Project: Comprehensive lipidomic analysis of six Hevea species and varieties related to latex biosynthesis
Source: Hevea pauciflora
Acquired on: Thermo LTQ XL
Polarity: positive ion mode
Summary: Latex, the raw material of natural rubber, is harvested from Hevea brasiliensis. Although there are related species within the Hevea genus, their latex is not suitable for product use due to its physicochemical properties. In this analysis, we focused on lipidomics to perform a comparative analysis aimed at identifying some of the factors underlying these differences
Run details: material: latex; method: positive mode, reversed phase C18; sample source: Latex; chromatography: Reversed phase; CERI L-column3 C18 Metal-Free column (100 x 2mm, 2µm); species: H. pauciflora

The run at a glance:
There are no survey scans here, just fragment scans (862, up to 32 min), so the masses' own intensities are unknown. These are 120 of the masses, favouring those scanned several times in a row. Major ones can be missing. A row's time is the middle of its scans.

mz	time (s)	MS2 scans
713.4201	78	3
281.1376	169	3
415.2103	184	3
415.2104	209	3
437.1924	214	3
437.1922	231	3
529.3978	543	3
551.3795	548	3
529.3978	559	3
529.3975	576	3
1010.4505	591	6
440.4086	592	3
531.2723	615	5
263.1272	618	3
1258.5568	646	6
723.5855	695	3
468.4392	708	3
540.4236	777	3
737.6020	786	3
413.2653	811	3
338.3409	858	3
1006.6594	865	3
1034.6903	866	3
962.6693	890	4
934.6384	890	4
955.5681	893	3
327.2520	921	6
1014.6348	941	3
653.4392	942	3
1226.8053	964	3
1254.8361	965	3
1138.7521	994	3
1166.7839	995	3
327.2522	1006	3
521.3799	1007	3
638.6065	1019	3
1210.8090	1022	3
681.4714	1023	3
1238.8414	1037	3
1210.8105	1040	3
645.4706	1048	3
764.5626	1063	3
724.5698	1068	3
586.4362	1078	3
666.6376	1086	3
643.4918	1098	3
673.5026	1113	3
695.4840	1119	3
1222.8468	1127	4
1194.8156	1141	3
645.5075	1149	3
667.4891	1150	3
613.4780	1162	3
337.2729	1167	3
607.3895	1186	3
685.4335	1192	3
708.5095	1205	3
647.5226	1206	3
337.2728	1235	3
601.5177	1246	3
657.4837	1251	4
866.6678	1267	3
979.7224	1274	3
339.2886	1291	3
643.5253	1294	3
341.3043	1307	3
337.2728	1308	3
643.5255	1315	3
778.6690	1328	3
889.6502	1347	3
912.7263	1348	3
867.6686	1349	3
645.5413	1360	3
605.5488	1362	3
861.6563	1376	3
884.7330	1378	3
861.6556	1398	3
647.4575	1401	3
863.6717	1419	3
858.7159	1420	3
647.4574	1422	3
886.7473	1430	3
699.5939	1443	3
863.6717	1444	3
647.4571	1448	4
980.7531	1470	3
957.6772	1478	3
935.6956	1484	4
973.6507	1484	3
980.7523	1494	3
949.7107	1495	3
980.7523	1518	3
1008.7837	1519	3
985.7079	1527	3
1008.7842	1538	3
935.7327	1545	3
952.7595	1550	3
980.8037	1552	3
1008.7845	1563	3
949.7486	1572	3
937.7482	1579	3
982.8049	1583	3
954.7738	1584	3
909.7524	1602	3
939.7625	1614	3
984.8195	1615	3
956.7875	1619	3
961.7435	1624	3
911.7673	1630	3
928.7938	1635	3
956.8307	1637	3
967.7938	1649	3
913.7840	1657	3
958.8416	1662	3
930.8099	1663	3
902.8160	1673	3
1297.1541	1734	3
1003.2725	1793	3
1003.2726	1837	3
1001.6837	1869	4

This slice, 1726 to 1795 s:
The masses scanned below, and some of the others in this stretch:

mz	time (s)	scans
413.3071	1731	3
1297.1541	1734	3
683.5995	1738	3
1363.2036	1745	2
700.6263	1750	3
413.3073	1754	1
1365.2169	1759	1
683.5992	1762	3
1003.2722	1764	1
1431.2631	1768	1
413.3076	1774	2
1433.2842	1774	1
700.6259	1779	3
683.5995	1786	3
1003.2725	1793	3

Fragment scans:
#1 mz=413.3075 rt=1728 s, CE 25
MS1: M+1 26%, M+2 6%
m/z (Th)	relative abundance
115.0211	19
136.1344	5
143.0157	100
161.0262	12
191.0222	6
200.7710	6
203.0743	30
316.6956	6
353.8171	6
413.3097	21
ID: Ion formula probably C24H45O3S+. Possibly formed in the source.
Fragment ions:
  413.3097 precursor
  161.0262 C6H9O3S+
  143.0157 C6H7O2S+
  115.0211 C5H7OS+

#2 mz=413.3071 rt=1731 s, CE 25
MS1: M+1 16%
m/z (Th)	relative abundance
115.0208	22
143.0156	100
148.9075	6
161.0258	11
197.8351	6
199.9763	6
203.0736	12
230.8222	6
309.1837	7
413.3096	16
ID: Ion formula probably C24H45O3S+. Possibly formed in the source.
Fragment ions:
  413.3096 precursor
  203.0736 C9H15O3S+
  161.0258 C6H9O3S+
  143.0156 C6H7O2S+
  115.0208 C5H7OS+

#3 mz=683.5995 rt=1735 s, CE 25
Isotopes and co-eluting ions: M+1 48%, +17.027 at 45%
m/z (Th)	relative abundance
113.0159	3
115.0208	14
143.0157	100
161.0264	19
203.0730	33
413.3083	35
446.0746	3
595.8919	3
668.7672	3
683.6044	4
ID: [M+H]+ of C42H82O4S; a weak lead is octadecyl 3-(3-octadecoxy-3-oxopropyl)sulfanylpropanoate, CCCCCCCCCCCCCCCCCCOC(=O)CCSCCC(=O)OCCCCCCCCCCCCCCCCCC or something close to it.
Fragment ions:
  683.6044 precursor
  203.0730 C9H15O3S+
  161.0264 C6H9O3S+
  143.0157 C6H7O2S+
  115.0208 C5H7OS+

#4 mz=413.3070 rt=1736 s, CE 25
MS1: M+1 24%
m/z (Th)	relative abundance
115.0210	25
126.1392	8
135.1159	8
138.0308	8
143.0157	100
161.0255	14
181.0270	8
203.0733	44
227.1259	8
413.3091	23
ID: Ion formula probably C24H45O3S+. Possibly formed in the source.
Fragment ions:
  413.3091 precursor
  203.0733 C9H15O3S+
  161.0255 C6H9O3S+
  143.0157 C6H7O2S+
  135.1159 C10H15+
  115.0210 C5H7OS+

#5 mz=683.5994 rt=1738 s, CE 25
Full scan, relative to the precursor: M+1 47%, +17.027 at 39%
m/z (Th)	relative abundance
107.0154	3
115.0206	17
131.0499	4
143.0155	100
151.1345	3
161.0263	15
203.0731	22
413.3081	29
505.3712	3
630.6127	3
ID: [M+H]+ of C42H82O4S; a weak lead is octadecyl 3-(3-octadecoxy-3-oxopropyl)sulfanylpropanoate, CCCCCCCCCCCCCCCCCCOC(=O)CCSCCC(=O)OCCCCCCCCCCCCCCCCCC or something close to it.
Fragment ions:
  203.0731 C9H15O3S+
  161.0263 C6H9O3S+
  143.0155 C6H7O2S+
  115.0206 C5H7OS+

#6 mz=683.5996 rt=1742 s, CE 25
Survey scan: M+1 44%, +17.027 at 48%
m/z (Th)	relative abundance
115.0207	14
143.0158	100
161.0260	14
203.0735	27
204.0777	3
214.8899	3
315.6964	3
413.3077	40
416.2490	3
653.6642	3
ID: [M+H]+ of C42H82O4S; a weak lead is octadecyl 3-(3-octadecoxy-3-oxopropyl)sulfanylpropanoate, CCCCCCCCCCCCCCCCCCOC(=O)CCSCCC(=O)OCCCCCCCCCCCCCCCCCC or something close to it.
Fragment ions:
  203.0735 C9H15O3S+
  161.0260 C6H9O3S+
  143.0158 C6H7O2S+
  115.0207 C5H7OS+

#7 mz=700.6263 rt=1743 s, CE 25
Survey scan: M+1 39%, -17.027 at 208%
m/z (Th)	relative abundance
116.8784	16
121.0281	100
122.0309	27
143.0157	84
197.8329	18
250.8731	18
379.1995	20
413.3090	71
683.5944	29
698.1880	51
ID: Ion formula probably C42H86NO4S+. This ion alone may not settle the call.

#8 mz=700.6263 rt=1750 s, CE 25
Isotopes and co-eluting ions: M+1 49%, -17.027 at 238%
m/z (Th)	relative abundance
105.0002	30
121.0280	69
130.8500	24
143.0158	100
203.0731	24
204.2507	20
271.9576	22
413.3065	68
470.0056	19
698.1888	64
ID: Ion formula probably C42H86NO4S+. This ion alone may not settle the call.

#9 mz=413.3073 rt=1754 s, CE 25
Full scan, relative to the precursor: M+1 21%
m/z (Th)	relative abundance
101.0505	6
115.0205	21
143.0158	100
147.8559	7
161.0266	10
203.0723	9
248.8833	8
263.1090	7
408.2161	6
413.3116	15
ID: Ion formula probably C24H45O3S+. Possibly formed in the source.
Fragment ions:
  203.0723 C9H15O3S+
  161.0266 C6H9O3S+
  143.0158 C6H7O2S+
  115.0205 C5H7OS+

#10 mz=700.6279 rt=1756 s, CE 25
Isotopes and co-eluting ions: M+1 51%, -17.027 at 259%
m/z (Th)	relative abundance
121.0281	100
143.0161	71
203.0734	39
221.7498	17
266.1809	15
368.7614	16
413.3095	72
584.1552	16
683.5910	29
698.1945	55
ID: Ion formula probably C42H86NO4S+. This ion alone may not settle the call.

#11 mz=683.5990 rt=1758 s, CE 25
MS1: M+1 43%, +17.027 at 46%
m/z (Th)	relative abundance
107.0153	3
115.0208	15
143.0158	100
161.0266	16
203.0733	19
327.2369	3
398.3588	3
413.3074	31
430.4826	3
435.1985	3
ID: [M+H]+ of C42H82O4S; a weak lead is octadecyl 3-(3-octadecoxy-3-oxopropyl)sulfanylpropanoate, CCCCCCCCCCCCCCCCCCOC(=O)CCSCCC(=O)OCCCCCCCCCCCCCCCCCC or something close to it.
Fragment ions:
  413.3074 C24H45O3S+
  203.0733 C9H15O3S+
  161.0266 C6H9O3S+
  143.0158 C6H7O2S+
  115.0208 C5H7OS+

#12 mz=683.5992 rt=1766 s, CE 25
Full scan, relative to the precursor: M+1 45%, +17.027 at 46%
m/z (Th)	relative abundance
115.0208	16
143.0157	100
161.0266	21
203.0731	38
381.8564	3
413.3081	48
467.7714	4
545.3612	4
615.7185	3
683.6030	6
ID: [M+H]+ of C42H82O4S; a weak lead is octadecyl 3-(3-octadecoxy-3-oxopropyl)sulfanylpropanoate, CCCCCCCCCCCCCCCCCCOC(=O)CCSCCC(=O)OCCCCCCCCCCCCCCCCCC or something close to it.
Fragment ions:
  683.6030 precursor
  203.0731 C9H15O3S+
  161.0266 C6H9O3S+
  143.0157 C6H7O2S+
  115.0208 C5H7OS+

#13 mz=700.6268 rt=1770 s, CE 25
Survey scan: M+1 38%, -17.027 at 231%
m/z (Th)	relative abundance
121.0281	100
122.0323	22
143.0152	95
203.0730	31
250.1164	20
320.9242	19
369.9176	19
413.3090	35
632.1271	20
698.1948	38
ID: Ion formula probably C42H86NO4S+. This ion alone may not settle the call.

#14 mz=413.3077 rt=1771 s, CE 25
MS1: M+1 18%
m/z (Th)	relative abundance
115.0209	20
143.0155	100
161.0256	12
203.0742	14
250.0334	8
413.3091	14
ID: Ion formula probably C24H45O3S+. Possibly formed in the source.
Fragment ions:
  413.3091 precursor
  161.0256 C6H9O3S+
  143.0155 C6H7O2S+
  115.0209 C5H7OS+

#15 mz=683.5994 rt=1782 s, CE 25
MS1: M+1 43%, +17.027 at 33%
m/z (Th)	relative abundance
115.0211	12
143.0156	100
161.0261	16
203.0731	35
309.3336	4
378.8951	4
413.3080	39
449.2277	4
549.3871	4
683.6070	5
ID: [M+H]+ of C42H82O4S; a weak lead is octadecyl 3-(3-octadecoxy-3-oxopropyl)sulfanylpropanoate, CCCCCCCCCCCCCCCCCCOC(=O)CCSCCC(=O)OCCCCCCCCCCCCCCCCCC or something close to it.
Fragment ions:
  203.0731 C9H15O3S+
  161.0261 C6H9O3S+
  143.0156 C6H7O2S+
  115.0211 C5H7OS+

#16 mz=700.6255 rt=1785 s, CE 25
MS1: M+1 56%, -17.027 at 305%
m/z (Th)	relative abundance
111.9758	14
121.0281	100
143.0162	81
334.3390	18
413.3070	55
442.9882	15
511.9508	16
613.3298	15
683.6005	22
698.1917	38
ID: Ion formula probably C42H86NO4S+. This ion alone may not settle the call.

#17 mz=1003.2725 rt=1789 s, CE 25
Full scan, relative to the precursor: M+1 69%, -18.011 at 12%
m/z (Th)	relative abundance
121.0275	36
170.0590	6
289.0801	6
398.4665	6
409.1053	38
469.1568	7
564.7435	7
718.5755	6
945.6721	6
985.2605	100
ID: Mass differences fit H2O to 985.2605.

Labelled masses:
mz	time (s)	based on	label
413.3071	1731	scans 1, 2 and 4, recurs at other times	tentatively C24H45O3S+ (perhaps background, or a peak's tail)
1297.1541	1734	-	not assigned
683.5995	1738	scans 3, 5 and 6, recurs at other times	tentatively octadecyl 3-(3-octadecoxy-3-oxopropyl)sulfanylpropanoate or an isomer, C42H82O4S [M+H]+, usually a lab contaminant (perhaps background, or a peak's tail)
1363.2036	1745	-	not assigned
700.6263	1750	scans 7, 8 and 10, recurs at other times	tentatively C42H86NO4S+ (perhaps background, or a peak's tail)
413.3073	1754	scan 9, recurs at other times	tentatively C24H45O3S+ (perhaps background, or a peak's tail)
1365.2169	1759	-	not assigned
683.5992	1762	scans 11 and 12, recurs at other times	tentatively octadecyl 3-(3-octadecoxy-3-oxopropyl)sulfanylpropanoate or an isomer, C42H82O4S [M+H]+, usually a lab contaminant (perhaps background, or a peak's tail)
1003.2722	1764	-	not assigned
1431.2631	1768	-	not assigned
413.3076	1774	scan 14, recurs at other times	tentatively C24H45O3S+ (perhaps background, or a peak's tail)
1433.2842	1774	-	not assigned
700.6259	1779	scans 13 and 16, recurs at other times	tentatively C42H86NO4S+ (perhaps background, or a peak's tail)
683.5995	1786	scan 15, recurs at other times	tentatively octadecyl 3-(3-octadecoxy-3-oxopropyl)sulfanylpropanoate or an isomer, C42H82O4S [M+H]+, usually a lab contaminant (perhaps background, or a peak's tail)
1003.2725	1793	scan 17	not assigned